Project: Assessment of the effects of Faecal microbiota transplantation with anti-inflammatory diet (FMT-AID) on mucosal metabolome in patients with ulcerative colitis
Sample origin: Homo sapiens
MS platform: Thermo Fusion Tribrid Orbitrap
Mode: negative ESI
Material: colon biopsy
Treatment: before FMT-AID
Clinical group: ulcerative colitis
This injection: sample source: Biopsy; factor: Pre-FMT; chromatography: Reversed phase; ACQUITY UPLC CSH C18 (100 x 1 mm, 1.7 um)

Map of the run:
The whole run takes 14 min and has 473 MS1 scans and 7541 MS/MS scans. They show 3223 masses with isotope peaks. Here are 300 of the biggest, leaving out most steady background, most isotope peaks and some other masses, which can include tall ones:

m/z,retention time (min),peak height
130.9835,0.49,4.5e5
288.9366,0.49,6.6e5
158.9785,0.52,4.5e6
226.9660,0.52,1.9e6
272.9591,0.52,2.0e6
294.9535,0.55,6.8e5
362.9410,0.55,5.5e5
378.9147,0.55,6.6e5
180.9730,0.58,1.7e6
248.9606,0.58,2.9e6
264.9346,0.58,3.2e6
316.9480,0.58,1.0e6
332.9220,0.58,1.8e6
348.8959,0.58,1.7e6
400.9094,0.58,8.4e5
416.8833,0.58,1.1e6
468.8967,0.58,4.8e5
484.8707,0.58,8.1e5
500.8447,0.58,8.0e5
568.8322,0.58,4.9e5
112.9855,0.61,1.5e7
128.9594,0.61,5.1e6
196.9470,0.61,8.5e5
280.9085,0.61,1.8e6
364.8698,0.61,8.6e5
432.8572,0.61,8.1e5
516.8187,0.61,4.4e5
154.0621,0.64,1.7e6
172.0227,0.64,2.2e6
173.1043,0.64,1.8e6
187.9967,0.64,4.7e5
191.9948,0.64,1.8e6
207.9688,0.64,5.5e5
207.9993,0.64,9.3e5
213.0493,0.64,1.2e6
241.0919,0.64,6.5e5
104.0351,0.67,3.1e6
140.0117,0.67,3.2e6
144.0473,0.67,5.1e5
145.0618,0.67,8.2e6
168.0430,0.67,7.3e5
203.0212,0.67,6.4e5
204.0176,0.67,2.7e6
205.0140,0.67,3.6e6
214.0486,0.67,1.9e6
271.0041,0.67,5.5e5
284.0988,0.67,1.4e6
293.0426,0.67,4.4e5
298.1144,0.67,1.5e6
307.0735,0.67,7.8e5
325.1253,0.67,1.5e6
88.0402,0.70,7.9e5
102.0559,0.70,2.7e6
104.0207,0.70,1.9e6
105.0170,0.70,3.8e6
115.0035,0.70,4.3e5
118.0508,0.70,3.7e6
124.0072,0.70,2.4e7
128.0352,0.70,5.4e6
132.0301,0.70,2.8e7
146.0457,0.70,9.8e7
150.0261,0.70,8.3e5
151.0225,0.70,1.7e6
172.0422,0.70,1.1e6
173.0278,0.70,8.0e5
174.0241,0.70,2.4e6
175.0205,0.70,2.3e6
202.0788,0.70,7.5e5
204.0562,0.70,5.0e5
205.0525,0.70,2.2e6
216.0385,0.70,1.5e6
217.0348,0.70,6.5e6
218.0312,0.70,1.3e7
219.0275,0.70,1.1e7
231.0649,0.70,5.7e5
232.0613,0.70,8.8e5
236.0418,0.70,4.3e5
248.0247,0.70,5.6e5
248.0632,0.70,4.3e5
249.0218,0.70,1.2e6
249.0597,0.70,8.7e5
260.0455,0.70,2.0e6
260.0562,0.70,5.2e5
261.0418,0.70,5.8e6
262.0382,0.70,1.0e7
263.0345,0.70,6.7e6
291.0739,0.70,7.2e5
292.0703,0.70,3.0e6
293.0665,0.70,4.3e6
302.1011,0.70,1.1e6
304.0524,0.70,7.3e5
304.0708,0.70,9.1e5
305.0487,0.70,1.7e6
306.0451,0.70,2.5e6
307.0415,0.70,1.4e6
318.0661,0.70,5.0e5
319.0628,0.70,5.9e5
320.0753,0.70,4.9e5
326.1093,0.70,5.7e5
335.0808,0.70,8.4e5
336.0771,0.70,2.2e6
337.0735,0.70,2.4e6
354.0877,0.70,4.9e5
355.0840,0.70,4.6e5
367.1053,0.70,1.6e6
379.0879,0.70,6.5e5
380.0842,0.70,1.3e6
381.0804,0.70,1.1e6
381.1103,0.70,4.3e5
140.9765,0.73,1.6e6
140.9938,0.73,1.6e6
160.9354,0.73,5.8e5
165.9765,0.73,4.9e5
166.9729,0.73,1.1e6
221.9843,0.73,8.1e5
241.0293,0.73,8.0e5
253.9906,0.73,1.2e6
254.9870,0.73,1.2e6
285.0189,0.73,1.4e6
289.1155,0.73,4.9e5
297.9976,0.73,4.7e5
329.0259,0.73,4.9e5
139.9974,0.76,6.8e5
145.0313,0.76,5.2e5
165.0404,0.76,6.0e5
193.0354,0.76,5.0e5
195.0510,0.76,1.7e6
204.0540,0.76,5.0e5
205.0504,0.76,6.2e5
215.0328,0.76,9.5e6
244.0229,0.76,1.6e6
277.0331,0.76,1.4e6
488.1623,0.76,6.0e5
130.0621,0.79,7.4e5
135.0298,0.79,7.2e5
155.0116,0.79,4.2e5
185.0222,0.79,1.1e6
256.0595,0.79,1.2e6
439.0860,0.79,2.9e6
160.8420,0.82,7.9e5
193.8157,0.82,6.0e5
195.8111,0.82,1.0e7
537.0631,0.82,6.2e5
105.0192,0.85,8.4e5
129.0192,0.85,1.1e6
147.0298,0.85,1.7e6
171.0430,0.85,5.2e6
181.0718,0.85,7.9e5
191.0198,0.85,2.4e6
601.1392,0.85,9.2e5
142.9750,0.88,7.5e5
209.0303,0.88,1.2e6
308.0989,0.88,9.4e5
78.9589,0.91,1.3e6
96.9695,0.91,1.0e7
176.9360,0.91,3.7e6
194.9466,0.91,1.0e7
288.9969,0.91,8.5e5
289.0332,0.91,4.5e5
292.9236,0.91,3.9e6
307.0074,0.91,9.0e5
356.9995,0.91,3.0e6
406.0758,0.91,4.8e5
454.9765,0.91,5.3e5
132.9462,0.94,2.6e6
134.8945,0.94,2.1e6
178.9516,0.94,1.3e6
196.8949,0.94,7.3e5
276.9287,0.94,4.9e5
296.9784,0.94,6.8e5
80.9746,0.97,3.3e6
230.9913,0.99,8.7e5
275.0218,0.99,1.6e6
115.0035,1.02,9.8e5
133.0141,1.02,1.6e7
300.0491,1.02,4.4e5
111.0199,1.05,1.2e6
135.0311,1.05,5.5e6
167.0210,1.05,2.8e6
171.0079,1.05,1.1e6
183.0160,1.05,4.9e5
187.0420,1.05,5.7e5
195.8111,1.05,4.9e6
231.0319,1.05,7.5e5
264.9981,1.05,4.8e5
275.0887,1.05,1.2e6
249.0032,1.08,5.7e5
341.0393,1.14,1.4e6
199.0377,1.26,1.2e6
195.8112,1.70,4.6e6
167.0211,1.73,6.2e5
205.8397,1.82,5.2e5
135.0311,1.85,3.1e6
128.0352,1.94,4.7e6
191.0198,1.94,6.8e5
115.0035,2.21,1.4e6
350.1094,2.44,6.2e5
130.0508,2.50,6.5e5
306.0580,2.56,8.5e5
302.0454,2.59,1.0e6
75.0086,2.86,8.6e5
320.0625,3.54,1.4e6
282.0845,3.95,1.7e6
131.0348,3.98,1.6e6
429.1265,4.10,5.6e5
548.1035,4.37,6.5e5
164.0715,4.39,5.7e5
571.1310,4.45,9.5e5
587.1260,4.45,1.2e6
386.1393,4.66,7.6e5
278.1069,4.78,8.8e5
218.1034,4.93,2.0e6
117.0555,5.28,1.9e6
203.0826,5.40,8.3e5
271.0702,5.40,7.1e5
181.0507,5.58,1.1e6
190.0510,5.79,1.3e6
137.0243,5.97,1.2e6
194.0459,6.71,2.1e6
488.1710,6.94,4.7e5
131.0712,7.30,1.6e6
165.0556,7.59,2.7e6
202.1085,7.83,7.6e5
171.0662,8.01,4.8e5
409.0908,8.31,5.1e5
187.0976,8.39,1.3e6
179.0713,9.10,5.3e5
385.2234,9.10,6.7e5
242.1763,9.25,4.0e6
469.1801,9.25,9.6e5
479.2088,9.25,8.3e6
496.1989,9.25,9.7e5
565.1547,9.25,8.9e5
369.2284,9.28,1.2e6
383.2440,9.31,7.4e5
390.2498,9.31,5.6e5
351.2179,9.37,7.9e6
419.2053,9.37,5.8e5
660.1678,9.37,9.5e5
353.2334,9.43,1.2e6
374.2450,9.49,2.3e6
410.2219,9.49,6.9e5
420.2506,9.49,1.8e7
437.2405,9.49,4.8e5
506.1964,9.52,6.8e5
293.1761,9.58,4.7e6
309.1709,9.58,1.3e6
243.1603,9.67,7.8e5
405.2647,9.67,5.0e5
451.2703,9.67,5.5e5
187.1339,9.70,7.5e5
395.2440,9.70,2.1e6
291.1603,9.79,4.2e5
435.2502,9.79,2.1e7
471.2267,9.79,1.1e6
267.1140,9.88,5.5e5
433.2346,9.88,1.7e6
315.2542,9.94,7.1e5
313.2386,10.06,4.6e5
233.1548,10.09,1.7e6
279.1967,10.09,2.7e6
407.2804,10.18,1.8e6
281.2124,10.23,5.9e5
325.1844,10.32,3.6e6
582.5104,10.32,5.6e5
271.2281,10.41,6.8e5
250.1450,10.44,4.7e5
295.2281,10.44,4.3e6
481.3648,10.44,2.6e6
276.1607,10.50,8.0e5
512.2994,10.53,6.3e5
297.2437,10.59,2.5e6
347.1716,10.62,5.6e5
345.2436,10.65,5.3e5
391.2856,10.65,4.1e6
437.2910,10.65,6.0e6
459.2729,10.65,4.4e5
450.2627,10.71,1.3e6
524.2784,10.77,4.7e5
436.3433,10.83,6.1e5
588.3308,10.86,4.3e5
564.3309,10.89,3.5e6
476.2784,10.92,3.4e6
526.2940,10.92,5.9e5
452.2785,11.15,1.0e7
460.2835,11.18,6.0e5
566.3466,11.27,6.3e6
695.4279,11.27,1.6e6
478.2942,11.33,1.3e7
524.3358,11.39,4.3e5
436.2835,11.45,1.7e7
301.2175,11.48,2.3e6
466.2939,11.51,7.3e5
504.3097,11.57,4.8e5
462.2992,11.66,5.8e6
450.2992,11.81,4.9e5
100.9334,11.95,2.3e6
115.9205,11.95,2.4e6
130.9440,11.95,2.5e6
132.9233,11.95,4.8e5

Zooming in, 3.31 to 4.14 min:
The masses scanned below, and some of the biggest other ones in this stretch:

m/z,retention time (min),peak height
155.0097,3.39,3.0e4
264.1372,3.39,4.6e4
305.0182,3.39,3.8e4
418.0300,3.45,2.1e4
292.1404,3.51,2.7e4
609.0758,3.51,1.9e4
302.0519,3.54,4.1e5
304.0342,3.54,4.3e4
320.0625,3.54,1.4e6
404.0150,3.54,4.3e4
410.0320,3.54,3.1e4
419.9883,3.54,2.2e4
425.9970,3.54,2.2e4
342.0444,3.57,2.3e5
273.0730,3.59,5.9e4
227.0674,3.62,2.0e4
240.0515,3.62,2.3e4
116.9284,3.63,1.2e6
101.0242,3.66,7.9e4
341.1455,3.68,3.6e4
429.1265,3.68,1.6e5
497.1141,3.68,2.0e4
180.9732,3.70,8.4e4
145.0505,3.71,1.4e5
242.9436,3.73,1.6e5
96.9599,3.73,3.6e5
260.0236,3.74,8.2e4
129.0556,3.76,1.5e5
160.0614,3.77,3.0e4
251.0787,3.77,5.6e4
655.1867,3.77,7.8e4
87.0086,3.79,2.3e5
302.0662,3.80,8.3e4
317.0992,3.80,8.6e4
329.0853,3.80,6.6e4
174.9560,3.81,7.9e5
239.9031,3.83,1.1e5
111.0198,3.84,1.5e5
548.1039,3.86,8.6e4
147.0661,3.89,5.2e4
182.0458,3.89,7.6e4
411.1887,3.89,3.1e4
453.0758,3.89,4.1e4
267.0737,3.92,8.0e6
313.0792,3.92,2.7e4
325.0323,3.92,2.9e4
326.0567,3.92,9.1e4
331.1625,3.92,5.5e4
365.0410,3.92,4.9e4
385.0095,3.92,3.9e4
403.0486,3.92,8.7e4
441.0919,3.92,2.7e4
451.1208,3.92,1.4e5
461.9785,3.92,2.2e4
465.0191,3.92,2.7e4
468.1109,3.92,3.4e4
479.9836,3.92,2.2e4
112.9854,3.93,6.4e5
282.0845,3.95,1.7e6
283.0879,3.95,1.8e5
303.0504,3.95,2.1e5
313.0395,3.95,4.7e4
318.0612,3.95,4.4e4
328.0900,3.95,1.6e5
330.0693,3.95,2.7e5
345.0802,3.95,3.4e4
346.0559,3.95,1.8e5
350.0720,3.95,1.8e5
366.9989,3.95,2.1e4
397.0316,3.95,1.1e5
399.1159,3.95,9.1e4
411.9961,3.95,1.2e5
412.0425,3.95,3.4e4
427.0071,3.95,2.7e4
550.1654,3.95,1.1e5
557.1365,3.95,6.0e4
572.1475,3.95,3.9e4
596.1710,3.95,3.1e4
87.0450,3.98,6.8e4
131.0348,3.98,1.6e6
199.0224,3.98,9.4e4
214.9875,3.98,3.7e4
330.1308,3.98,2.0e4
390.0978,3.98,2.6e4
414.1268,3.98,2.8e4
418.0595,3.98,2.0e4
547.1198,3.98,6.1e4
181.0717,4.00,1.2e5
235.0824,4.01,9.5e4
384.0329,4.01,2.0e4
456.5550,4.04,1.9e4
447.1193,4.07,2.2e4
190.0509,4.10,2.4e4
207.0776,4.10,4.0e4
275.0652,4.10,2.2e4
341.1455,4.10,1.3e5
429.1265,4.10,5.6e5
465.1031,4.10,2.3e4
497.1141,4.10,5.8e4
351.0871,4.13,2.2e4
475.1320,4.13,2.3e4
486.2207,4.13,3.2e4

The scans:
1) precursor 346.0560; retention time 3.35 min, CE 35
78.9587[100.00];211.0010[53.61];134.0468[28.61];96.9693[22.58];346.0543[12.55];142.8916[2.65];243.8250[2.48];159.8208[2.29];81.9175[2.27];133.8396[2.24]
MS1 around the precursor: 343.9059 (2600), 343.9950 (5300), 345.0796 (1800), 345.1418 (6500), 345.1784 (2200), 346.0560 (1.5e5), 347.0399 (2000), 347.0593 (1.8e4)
Ion formula C10H13N5O7P-; adduct and structure open. Estimated probability 1.00. Class: Purine nucleotides.
Assigned peaks: 78.9587 O3P-; 96.9693 H2O4P-; 134.0468 C5H4N5-; 211.0010 C5H8O7P-; 346.0543 precursor

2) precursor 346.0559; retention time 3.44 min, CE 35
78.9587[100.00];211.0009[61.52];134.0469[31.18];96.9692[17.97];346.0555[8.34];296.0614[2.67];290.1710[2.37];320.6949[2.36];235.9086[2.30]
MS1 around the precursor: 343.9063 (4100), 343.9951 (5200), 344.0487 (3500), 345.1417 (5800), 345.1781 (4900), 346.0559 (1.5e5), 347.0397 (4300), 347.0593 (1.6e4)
Ion formula C10H13N5O7P-; adduct and structure open. Estimated probability 1.00. Class: Purine nucleotides.
Assigned peaks: 78.9587 O3P-; 96.9692 H2O4P-; 134.0469 C5H4N5-; 211.0009 C5H8O7P-; 346.0555 precursor

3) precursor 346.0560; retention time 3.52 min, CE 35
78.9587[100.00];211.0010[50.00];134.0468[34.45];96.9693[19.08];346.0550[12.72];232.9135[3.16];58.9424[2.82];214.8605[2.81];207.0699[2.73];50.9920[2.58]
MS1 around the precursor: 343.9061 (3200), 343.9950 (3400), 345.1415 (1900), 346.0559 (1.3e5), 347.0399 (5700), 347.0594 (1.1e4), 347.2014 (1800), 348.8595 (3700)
Ion formula C10H13N5O7P-; adduct and structure open. Estimated probability 1.00. Class: Purine nucleotides.
Assigned peaks: 78.9587 O3P-; 96.9693 H2O4P-; 134.0468 C5H4N5-; 211.0010 C5H8O7P-; 346.0550 precursor

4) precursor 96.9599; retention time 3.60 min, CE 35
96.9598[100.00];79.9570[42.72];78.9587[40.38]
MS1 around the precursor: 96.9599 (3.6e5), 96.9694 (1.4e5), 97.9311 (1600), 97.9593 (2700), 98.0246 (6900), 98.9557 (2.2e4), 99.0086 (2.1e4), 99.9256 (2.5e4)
Ion formula HO4S-; adduct and structure open. Possibly formed in the source. Estimated probability 0.95.

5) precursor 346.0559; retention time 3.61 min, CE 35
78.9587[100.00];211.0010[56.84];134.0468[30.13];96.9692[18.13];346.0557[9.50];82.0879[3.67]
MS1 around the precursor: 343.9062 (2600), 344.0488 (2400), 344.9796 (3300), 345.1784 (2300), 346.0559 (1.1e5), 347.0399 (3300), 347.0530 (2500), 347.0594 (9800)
Ion formula C10H13N5O7P-; adduct and structure open. Estimated probability 1.00. Class: Purine nucleotides.
Assigned peaks: 78.9587 O3P-; 96.9692 H2O4P-; 134.0468 C5H4N5-; 211.0010 C5H8O7P-; 346.0557 precursor

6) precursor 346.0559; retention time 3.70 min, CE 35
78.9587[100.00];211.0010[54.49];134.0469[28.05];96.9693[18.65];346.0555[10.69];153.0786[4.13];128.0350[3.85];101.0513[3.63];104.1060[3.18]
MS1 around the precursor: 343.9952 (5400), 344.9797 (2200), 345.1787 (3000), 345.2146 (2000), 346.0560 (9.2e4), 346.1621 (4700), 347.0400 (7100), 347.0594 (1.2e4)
Ion formula C10H13N5O7P-; adduct and structure open. Estimated probability 1.00. Class: Purine nucleotides.
Assigned peaks: 78.9587 O3P-; 96.9693 H2O4P-; 134.0469 C5H4N5-; 153.0786 C6H9N4O-; 211.0010 C5H8O7P-; 346.0555 precursor

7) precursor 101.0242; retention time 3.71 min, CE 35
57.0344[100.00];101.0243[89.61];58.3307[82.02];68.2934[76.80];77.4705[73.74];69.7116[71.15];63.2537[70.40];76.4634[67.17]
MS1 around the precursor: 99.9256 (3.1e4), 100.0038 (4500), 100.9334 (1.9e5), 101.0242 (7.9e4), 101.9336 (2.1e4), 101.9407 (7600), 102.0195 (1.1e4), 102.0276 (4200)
Best ion formula, uncertain: C4H5O3-. A better scan would help confirm this. Some main peaks are unassigned, so the spectrum may be mixed. The spectrum may be mixed.

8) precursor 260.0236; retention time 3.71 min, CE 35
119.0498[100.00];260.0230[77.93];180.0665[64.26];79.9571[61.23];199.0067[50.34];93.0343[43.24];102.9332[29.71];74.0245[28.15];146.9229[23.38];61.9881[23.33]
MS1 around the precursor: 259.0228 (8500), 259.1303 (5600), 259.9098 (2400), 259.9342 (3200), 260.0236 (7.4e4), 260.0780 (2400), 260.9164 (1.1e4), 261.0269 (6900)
Ion formula C9H10NO6S-; adduct and structure open. Estimated probability 1.00. Class: Carboxylic acids and derivatives.
Assigned peaks: 74.0245 C2H4NO2-; 93.0343 C6H5O-; 119.0498 C8H7O-; 180.0665 C9H10NO3- (loss of SO3); 199.0067 C8H7O4S- (loss of CH3NO2); 260.0230 precursor

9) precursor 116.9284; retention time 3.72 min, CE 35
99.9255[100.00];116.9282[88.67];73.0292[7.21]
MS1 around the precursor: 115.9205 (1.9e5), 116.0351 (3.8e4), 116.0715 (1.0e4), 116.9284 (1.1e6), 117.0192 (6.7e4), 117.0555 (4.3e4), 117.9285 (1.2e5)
Reads as inorganic or metal-containing ion. Estimated probability 0.65.

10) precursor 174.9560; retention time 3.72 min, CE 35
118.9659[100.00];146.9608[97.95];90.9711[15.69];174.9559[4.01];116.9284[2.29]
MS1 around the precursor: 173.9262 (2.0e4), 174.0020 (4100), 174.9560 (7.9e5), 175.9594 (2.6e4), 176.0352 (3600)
Probably not a sample metabolite as such: calcium adduct ion, CaC3H3O6-. Estimated probability 0.89.

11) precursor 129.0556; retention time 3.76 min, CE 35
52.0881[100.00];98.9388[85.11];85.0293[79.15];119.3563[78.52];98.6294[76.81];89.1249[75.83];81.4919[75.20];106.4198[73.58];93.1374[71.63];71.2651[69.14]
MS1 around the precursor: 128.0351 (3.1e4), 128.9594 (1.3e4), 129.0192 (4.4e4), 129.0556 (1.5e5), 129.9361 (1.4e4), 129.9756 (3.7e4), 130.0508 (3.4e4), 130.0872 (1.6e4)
Best ion formula, uncertain: C6H9O3-. Some main peaks are unassigned, so the spectrum may be mixed.

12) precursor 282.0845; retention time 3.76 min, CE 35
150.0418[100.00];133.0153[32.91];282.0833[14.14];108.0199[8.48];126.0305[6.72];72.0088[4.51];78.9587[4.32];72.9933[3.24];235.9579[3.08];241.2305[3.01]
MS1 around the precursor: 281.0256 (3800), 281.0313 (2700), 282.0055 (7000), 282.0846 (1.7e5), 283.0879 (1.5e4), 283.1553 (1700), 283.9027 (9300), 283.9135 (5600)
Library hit: Guanosine; C10H13N5O5; [M-H]-; N=c1nc(O)c2ncn(C3OC(CO)C(O)C3O)c2[nH]1. Compound class: Nucleosides, nucleotides, and analogues / Purine nucleosides.
Assigned peaks: 108.0199 C4H2N3O-; 126.0305 C4H4N3O2-; 150.0418 C5H4N5O-; 282.0833 precursor

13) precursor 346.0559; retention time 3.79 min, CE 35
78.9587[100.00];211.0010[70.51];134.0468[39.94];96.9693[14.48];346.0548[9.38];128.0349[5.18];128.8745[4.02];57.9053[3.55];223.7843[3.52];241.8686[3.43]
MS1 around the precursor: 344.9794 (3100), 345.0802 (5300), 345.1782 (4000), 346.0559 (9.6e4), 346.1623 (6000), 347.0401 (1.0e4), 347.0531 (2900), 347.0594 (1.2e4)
Ion formula C10H13N5O7P-; adduct and structure open. Estimated probability 1.00. Class: Purine nucleotides.
Assigned peaks: 78.9587 O3P-; 96.9693 H2O4P-; 128.0349 C5H6NO3-; 134.0468 C5H4N5-; 211.0010 C5H8O7P-; 346.0548 precursor

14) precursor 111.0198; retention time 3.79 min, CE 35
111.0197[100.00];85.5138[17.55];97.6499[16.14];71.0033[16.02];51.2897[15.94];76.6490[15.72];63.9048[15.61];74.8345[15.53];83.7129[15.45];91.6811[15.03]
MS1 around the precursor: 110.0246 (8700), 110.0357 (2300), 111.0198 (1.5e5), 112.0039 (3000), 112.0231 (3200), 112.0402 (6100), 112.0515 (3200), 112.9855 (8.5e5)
Best ion formula, uncertain: C4H3N2O2-. Possibly formed in the source. Some main peaks are unassigned, so the spectrum may be mixed.

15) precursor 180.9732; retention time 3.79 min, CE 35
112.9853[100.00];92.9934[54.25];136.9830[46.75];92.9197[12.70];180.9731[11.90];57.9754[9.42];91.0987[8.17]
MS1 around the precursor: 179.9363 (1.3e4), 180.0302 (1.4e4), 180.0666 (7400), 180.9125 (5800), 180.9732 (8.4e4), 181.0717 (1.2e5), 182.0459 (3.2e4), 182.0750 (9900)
Tentatively Trifluoroacetic acid, O=C(O)C(F)(F)F (C2HF3O2, [M-H+HCOONa]-). This ion alone may not settle the call. Estimated probability 0.68. The spectrum may be mixed.
Assigned peaks: 112.9853 C2F3O2- (loss of CHNaO2); 136.9830 C2HF3NaO2- (loss of CO2); 180.9731 precursor

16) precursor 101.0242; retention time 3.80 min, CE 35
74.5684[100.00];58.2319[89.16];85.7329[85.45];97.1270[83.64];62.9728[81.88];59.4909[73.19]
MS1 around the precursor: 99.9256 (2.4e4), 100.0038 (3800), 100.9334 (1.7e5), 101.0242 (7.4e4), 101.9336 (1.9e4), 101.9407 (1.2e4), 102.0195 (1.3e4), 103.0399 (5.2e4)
Best ion formula, uncertain: C4H5O3-. A better scan would help confirm this. Some main peaks are unassigned, so the spectrum may be mixed. The spectrum may be mixed.

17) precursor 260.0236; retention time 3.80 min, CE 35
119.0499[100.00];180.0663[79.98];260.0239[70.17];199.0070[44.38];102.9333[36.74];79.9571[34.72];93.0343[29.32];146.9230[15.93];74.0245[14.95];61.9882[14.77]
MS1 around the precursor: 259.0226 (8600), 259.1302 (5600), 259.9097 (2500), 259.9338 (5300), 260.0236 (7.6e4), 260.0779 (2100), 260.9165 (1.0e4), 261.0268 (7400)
Ion formula C9H10NO6S-; adduct and structure open. Estimated probability 1.00. Class: Carboxylic acids and derivatives.
Assigned peaks: 74.0245 C2H4NO2-; 93.0343 C6H5O-; 119.0499 C8H7O-; 180.0663 C9H10NO3- (loss of SO3); 199.0070 C8H7O4S- (loss of CH3NO2); 260.0239 precursor

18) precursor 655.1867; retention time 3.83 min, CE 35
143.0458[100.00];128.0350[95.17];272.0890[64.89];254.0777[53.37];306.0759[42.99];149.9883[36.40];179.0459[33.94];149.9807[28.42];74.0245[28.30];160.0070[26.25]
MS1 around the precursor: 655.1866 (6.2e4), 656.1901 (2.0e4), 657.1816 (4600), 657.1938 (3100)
No confident formula. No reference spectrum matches.

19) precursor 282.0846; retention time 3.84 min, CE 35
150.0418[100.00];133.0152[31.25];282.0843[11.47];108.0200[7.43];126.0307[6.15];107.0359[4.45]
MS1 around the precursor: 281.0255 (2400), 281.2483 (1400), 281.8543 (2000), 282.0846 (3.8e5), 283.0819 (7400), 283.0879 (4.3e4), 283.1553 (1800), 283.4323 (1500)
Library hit: Guanosine; C10H13N5O5; [M-H]-; N=c1nc(O)c2ncn(C3OC(CO)C(O)C3O)c2[nH]1. Belongs to Nucleosides, nucleotides, and analogues > Purine nucleosides.
Assigned peaks: 107.0359 C4H3N4-; 108.0200 C4H2N3O-; 126.0307 C4H4N3O2-; 150.0418 C5H4N5O-; 282.0843 precursor

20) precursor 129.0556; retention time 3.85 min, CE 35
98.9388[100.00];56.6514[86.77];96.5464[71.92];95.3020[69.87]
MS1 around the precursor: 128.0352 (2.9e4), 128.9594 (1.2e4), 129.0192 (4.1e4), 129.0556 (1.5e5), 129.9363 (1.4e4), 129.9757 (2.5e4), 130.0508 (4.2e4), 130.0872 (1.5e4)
Best ion formula, uncertain: C6H9O3-. A better scan would help confirm this. Some main peaks are unassigned, so the spectrum may be mixed.

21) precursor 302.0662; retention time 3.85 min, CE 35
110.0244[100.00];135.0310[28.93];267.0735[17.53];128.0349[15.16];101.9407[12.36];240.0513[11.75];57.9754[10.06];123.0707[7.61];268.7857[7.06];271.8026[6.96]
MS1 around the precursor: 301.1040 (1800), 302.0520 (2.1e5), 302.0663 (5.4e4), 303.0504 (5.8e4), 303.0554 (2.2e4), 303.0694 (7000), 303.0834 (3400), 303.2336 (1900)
Best ion formula, uncertain: C10H13ClN5O4-. This ion alone may not settle the call. Estimated probability 0.72. The spectrum may be mixed.
Assigned peaks: 110.0244 C5H4NO2-; 128.0349 C5H6NO3-; 135.0310 C5H3N4O-

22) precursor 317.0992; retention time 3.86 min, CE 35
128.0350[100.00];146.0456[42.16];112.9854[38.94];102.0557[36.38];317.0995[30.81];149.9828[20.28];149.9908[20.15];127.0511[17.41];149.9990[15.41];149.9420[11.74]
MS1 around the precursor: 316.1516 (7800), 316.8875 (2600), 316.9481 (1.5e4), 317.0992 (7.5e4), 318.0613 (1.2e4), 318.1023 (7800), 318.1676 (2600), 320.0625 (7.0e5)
No confident formula. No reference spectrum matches.

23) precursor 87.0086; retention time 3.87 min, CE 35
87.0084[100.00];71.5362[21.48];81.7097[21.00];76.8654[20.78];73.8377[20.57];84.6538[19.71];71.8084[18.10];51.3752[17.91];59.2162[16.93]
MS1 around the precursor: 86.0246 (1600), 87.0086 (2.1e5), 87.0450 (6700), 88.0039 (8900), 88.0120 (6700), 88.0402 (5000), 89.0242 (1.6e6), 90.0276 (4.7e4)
Ion formula C3H3O3-; adduct and structure open. Possibly formed in the source. Some main peaks are unassigned, so the spectrum may be mixed.

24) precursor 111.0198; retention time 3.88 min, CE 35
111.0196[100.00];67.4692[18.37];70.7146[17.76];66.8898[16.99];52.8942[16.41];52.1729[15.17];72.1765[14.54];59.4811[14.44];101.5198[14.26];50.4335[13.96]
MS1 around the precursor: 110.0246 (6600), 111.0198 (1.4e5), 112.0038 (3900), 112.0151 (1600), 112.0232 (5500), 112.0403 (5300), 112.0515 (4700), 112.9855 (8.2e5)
Ion formula C4H3N2O2-; adduct and structure open. Possibly formed in the source. Some main peaks are unassigned, so the spectrum may be mixed.

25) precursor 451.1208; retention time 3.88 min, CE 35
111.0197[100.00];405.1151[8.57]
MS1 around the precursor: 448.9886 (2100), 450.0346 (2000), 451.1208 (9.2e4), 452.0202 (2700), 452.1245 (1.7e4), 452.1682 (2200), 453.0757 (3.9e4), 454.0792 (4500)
Ion formula C16H23N2O13-; adduct and structure open. Estimated probability 0.99.
Assigned peaks: 111.0197 C4H3N2O2-; 405.1151 C15H21N2O11- (loss of CH2O2)

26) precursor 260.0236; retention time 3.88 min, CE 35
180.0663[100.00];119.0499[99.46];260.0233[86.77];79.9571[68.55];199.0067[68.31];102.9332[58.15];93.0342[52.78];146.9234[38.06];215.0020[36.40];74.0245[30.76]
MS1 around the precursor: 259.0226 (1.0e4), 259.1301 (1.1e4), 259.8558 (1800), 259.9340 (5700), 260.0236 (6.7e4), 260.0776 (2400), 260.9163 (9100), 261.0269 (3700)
Ion formula C9H10NO6S-; adduct and structure open. Estimated probability 1.00.
Assigned peaks: 74.0245 C2H4NO2-; 93.0342 C6H5O-; 119.0499 C8H7O-; 180.0663 C9H10NO3- (loss of SO3); 199.0067 C8H7O4S- (loss of CH3NO2); 215.0020 C8H7O5S- (loss of CH3NO); 260.0233 precursor

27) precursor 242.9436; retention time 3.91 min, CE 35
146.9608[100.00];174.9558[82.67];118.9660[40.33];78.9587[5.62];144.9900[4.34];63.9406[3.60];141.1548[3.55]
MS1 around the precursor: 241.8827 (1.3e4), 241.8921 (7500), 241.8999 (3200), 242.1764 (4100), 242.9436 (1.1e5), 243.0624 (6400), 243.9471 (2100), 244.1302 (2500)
Reads as inorganic or metal-containing ion. A better scan would help confirm this. Estimated probability 0.78.

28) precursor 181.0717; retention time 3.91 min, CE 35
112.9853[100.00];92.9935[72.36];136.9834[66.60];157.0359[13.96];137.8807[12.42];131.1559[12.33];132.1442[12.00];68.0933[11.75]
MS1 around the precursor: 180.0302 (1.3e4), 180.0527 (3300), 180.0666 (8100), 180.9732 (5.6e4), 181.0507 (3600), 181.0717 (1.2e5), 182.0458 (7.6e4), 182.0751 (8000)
Best ion formula, uncertain: C6H13O6-. Some main peaks are unassigned, so the spectrum may be mixed.

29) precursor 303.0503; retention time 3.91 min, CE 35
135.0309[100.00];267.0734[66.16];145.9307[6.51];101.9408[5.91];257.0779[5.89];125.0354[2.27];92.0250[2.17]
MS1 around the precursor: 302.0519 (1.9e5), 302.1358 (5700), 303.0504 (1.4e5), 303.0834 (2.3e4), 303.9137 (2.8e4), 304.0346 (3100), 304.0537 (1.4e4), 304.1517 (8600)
Likely Inosine, O=c1nc[nH]c2c1ncn2C1OC(CO)C(O)C1O (C10H12N4O5, [M+Cl]-). Estimated probability 0.79. Class: Purine nucleosides.
Ranked candidates for C10H12N4O5 [M+Cl]-: Inosine, O=c1nc[nH]c2c1ncn2C1OC(CO)C(O)C1O: 0.79; O=c1[nH]cnc2ncn(C3OC(CO)C(O)C3O)c12: 0.04; not listed: 0.17
Assigned peaks: 135.0309 C5H3N4O-; 267.0734 C10H11N4O5- (loss of HCl)

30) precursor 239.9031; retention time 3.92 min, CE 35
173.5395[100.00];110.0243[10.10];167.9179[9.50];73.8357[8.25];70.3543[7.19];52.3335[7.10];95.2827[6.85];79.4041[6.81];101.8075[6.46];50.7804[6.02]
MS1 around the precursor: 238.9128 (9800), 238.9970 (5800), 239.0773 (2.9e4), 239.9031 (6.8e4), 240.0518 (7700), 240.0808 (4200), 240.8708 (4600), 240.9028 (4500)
Reads as inorganic or metal-containing ion. A better scan would help confirm this. Estimated probability 0.78.

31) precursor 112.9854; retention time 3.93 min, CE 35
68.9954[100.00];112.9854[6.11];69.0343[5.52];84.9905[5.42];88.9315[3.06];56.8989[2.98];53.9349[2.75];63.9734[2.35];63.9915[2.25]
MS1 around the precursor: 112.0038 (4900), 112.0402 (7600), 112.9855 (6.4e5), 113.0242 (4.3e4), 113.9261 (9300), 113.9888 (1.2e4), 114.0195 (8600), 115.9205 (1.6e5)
Likely Trifluoroacetic acid, O=C(O)C(F)(F)F (C2HF3O2, [M-H]-). Estimated probability 0.81. Class: Carboxylic acids and derivatives.
Ranked candidates for C2HF3O2 [M-H]-: Trifluoroacetic acid, O=C(O)C(F)(F)F: 0.81; not listed: 0.19
Assigned peaks: 68.9954 CF3- (loss of CO2); 84.9905 CF3O- (loss of CO); 112.9854 precursor

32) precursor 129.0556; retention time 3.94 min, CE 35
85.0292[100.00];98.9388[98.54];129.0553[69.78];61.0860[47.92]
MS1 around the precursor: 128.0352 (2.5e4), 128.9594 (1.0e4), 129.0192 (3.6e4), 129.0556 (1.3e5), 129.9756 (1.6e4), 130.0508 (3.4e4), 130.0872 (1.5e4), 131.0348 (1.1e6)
Best ion formula, uncertain: C6H9O3-.

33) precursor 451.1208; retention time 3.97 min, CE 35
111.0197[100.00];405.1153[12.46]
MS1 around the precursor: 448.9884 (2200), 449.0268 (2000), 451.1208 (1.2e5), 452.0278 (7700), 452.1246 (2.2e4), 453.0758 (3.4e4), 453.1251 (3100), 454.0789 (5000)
Best ion formula, uncertain: C16H23N2O13-. Estimated probability 0.55.
Assigned peaks: 111.0197 C4H3N2O2-; 405.1153 C15H21N2O11- (loss of CH2O2)

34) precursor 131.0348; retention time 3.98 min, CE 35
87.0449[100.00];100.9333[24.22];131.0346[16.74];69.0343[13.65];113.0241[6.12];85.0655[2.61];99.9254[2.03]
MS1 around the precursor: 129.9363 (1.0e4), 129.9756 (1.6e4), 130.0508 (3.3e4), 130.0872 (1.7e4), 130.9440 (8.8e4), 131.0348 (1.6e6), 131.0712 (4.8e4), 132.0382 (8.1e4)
Ion formula C5H7O4-; adduct and structure open. Estimated probability 1.00. Class: Fatty Acyls.
Assigned peaks: 69.0343 C4H5O- (loss of CH2O3); 87.0449 C4H7O2- (loss of CO2); 113.0241 C5H5O3- (loss of H2O); 131.0346 precursor

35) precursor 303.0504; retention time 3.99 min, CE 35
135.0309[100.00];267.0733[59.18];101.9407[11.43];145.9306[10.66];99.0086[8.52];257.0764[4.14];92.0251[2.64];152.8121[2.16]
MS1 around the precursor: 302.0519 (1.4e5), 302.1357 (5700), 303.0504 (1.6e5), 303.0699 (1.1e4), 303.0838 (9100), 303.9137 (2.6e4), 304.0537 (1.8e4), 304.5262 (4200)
Likely Inosine, O=c1nc[nH]c2c1ncn2C1OC(CO)C(O)C1O (C10H12N4O5, [M+Cl]-). Estimated probability 0.80. Class: Purine nucleosides.
Ranked candidates for C10H12N4O5 [M+Cl]-: Inosine, O=c1nc[nH]c2c1ncn2C1OC(CO)C(O)C1O: 0.80; O=c1[nH]cnc2ncn(C3OC(CO)C(O)C3O)c12: 0.04; not listed: 0.16
Assigned peaks: 99.0086 C4H3O3-; 135.0309 C5H3N4O-; 267.0733 C10H11N4O5- (loss of HCl)

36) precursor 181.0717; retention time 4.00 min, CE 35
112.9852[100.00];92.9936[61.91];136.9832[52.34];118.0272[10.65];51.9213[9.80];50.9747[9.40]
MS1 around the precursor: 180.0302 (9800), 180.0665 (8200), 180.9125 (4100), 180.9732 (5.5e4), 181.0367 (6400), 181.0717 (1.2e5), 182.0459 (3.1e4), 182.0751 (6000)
Best ion formula, uncertain: C6H13O6-. Some main peaks are unassigned, so the spectrum may be mixed.

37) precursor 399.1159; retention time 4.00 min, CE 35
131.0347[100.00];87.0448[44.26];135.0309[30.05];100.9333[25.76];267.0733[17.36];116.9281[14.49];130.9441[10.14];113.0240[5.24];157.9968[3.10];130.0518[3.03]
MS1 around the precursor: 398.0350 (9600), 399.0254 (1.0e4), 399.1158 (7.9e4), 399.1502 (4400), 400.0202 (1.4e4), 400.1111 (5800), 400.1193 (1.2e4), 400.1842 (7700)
Neutral losses: C5H8O4 to 267.0733. Candidate ion formulas, none certain: C15H19N4O9- 0.84. The first would be C15H20N4O9 as [M-H]-. If C15H19N4O9-: peaks explained: 267.0733 C10H11N4O5-, 135.0309 C5H3N4O-, 131.0347 C5H7O4-, 113.0240 C5H5O3-, 87.0448 C4H7O2-. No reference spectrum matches.

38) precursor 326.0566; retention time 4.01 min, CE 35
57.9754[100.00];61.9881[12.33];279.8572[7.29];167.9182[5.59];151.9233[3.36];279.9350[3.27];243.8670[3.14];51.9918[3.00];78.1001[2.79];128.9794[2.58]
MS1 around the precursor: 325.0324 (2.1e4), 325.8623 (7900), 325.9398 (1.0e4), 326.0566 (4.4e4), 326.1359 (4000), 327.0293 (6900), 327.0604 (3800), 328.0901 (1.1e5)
Reads as inorganic or metal-containing ion. A better scan would help confirm this. Estimated probability 0.78.

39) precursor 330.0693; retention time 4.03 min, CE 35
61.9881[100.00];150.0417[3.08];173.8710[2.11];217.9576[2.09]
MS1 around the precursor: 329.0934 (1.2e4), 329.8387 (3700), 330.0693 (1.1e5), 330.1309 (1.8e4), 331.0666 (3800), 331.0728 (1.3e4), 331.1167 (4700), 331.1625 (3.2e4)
Appears at about the same time as scan 29, and the two masses fit one molecule, C10H12N4O5, as [M+Cl]- there and [M+NO3]- here. From this scan alone: No confident formula. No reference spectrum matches.

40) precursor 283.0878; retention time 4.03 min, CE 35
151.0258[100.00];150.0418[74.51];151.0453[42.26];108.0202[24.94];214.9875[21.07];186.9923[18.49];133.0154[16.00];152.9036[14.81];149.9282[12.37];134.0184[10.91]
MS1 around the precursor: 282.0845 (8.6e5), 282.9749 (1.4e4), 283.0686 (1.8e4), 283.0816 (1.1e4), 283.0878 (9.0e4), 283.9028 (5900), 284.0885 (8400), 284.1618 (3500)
Tentatively Guanosine, Nc1nc2c(ncn2C2OC(CO)C(O)C2O)c(=O)[nH]1 (C10H13N5O5, [M-H]-). Estimated probability 0.61. Class: Purine nucleosides. What was isolated is the M+1 isotope of that ion.

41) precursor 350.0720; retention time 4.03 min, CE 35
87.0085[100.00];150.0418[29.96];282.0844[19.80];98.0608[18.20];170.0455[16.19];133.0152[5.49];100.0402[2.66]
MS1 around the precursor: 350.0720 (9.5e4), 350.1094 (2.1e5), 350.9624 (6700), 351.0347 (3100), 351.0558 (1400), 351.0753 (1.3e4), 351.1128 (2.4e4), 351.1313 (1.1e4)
This mass peaks at the same time as that of scan 12, and the two masses fit one molecule, C10H13N5O5, as [M-H]- there and [M-H+HCOONa]- here. Tentatively Guanosine, Nc1nc2c(ncn2C2OC(CO)C(O)C2O)c(=O)[nH]1 (C10H13N5O5, [M-H+HCOONa]-). Estimated probability 0.61. Class: Purine nucleosides. This ion alone may not settle the call. The spectrum may be mixed.
Assigned peaks: 87.0085 C3H3O3-; 98.0608 C5H8NO-; 150.0418 C5H4N5O-; 170.0455 C7H8NO4-; 282.0844 C10H12N5O5- (loss of CHNaO2)

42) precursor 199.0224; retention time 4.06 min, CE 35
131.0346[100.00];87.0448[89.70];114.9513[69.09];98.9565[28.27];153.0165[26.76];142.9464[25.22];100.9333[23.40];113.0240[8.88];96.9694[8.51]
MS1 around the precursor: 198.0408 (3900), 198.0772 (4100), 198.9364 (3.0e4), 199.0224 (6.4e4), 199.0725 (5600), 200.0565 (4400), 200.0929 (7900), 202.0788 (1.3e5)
Ion formula C6H8NaO6-; adduct and structure open. Estimated probability 0.98. Class: Fatty Acyls. This ion alone may not settle the call.
Assigned peaks: 87.0448 C4H7O2-; 113.0240 C5H5O3- (loss of CH3NaO3); 131.0346 C5H7O4- (loss of CHNaO2); 153.0165 C5H6NaO4- (loss of CH2O2)

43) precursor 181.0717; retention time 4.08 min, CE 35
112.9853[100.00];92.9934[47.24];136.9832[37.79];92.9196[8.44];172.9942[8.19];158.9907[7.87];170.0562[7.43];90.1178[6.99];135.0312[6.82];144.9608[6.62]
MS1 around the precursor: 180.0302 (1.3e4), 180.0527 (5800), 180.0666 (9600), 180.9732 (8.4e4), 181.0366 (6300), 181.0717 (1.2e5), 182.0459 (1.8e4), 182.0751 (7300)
Best ion formula, uncertain: C6H13O6-. Some main peaks are unassigned, so the spectrum may be mixed.

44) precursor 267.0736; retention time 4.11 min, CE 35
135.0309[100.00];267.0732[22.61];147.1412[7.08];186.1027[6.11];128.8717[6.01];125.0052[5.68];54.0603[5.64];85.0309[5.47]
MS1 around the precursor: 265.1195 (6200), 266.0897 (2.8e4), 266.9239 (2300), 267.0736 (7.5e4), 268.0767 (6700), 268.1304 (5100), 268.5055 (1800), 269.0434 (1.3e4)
Appears at about the same time as scan 29, and the two masses fit one molecule, C10H12N4O5, as [M+Cl]- there and [M-H]- here. Tentatively Inosine, O=c1nc[nH]c2c1ncn2C1OC(CO)C(O)C1O or a related isomer (C10H12N4O5, [M-H]-). Estimated probability 0.53.
Ranked candidates for C10H12N4O5 [M-H]-: Inosine, O=c1nc[nH]c2c1ncn2C1OC(CO)C(O)C1O: 0.47; Allopurinol riboside, OCC1OC(n2ncc3c(O)ncnc32)C(O)C1O: 0.08; not listed: 0.45
Assigned peaks: 135.0309 C5H3N4O-; 267.0732 precursor

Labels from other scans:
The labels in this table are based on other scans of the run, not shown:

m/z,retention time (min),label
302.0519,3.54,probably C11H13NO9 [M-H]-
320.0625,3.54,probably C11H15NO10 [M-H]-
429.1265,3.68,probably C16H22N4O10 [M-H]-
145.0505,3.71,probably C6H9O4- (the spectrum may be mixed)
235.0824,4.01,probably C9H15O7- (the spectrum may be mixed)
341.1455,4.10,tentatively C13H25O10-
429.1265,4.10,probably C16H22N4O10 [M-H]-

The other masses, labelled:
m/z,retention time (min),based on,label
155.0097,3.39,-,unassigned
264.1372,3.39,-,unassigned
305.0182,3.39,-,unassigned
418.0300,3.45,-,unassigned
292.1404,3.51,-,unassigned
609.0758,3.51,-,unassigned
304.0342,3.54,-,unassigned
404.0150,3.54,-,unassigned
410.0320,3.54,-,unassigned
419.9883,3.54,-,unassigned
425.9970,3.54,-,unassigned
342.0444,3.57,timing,probably [M+Na-2H]- of the molecule that gives 320.0625 (C11H15NO10)
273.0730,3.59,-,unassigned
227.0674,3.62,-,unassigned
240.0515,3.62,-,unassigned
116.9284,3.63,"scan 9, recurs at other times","probably an inorganic or metal-containing ion (perhaps background, or a peak's tail)"
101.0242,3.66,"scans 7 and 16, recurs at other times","tentatively C4H5O3- (the spectrum may be mixed) (perhaps background, or a peak's tail)"
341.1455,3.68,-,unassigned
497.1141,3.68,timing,probably [M-H+HCOONa]- of the molecule that gives 429.1265 (C16H22N4O10)
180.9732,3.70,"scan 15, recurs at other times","tentatively Trifluoroacetic acid, C2HF3O2 [M-H+HCOONa]- (the spectrum may be mixed), usually a lab contaminant (perhaps background, or a peak's tail)"
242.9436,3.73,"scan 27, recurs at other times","probably an inorganic or metal-containing ion (perhaps background, or a peak's tail)"
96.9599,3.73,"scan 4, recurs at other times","probably HO4S- (perhaps background, or a peak's tail)"
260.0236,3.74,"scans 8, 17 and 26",C9H10NO6S-
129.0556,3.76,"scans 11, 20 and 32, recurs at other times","tentatively C6H9O3- (the spectrum may be mixed) (perhaps background, or a peak's tail)"
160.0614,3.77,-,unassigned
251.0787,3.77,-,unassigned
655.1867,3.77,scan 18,unassigned
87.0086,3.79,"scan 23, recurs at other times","probably C3H3O3- (the spectrum may be mixed) (perhaps background, or a peak's tail)"
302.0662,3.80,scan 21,tentatively C10H13ClN5O4- (the spectrum may be mixed)
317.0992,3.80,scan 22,unassigned
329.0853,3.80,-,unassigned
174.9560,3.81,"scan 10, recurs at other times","probably a calcium adduct ion (perhaps background, or a peak's tail)"
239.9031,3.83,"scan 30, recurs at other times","probably an inorganic or metal-containing ion (perhaps background, or a peak's tail)"
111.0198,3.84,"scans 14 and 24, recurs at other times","tentatively C4H3N2O2- (the spectrum may be mixed) (perhaps background, or a peak's tail)"
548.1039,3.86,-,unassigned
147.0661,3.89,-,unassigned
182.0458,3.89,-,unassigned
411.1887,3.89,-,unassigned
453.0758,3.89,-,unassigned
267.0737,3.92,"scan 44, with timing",probably [M-H]- of the molecule that gives 303.0504 (likely Inosine)
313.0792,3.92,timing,probably [M+HCOO]- of the molecule that gives 303.0504 (likely Inosine)
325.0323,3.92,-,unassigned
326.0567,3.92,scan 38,probably an inorganic or metal-containing ion
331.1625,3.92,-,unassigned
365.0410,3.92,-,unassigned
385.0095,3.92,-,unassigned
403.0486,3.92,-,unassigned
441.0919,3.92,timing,probably [M+Cl]- of the molecule that gives 451.1208 (C15H22N2O11)
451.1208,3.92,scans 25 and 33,"C16H23N2O13-, which with 441.0919 and 468.1109 fits [M+HCOO]- of C15H22N2O11"
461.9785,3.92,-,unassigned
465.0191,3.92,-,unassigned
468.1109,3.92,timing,probably [M+NO3]- of the molecule that gives 451.1208 (C15H22N2O11)
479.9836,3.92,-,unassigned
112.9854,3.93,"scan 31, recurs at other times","likely Trifluoroacetic acid, C2HF3O2 [M-H]-, usually a lab contaminant (perhaps background, or a peak's tail)"
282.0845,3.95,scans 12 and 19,"putatively Guanosine, C10H13N5O5 [M-H]-"
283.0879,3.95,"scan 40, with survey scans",probably an isotope peak of 282.0845
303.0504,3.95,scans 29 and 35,"likely Inosine, C10H12N4O5 [M+Cl]-"
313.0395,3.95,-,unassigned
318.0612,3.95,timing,probably [M+Cl]- of the molecule that gives 282.0845 (putatively Guanosine)
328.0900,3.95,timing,probably [M+HCOO]- of the molecule that gives 282.0845 (putatively Guanosine)
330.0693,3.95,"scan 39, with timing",probably [M+NO3]- of the molecule that gives 303.0504 (likely Inosine)
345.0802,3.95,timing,probably [M+NO3]- of the molecule that gives 282.0845 (putatively Guanosine)
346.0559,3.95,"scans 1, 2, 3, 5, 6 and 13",C10H13N5O7P-
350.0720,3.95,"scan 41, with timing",probably [M-H+HCOONa]- of the molecule that gives 282.0845 (putatively Guanosine)
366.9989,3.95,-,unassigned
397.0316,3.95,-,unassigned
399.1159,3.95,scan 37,unassigned
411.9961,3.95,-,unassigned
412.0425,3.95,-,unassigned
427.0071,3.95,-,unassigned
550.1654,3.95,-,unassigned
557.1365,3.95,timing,probably [2M+Na-2H]- of the molecule that gives 303.0504 (likely Inosine)
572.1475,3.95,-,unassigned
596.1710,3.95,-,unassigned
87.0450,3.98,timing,probably an in-source fragment of the molecule that gives 131.0348 (C5H7O4-)
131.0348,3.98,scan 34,C5H7O4-
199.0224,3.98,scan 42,probably C6H8NaO6-
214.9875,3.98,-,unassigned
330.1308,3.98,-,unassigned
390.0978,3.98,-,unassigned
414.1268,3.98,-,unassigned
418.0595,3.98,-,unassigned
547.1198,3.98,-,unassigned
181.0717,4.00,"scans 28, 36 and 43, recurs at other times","tentatively C6H13O6- (the spectrum may be mixed) (perhaps background, or a peak's tail)"
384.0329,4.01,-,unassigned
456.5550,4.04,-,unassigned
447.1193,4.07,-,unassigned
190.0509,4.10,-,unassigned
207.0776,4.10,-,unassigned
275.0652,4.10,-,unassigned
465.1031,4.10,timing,probably [M+Cl]- of the molecule that gives 429.1265 (C16H22N4O10)
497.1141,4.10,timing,probably [M-H+HCOONa]- of the molecule that gives 429.1265 (C16H22N4O10)
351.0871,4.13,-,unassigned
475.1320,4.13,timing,probably [M+HCOO]- of the molecule that gives 429.1265 (C16H22N4O10)
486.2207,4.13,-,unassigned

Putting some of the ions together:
- At 3.54 min, 2 masses probably come from one molecule, C11H15NO10: 320.0625 [M-H]- and 342.0444 [M+Na-2H]-.
- At 3.68 min, 2 masses probably come from one molecule, C16H22N4O10: 429.1265 [M-H]- and 497.1141 [M-H+HCOONa]-.
- At 3.92 min, 3 masses probably come from one molecule, C15H22N2O11: 451.1208 [M+HCOO]-, 441.0919 [M+Cl]- and 468.1109 [M+NO3]-.
- At 3.95 min, 5 masses probably come from one molecule, putatively Guanosine (C10H13N5O5): 282.0845 [M-H]-, 328.0900 [M+HCOO]-, 318.0612 [M+Cl]-, 345.0802 [M+NO3]- and 350.0720 [M-H+HCOONa]-.
- At 3.95 min, 5 masses probably come from one molecule, likely Inosine (C10H12N4O5): 303.0504 [M+Cl]-, 267.0737 [M-H]-, 313.0792 [M+HCOO]-, 330.0693 [M+NO3]- and 557.1365 [2M+Na-2H]-.
- At 4.10 min, 4 masses probably come from one molecule, C16H22N4O10: 429.1265 [M-H]-, 475.1320 [M+HCOO]-, 465.1031 [M+Cl]- and 497.1141 [M-H+HCOONa]-.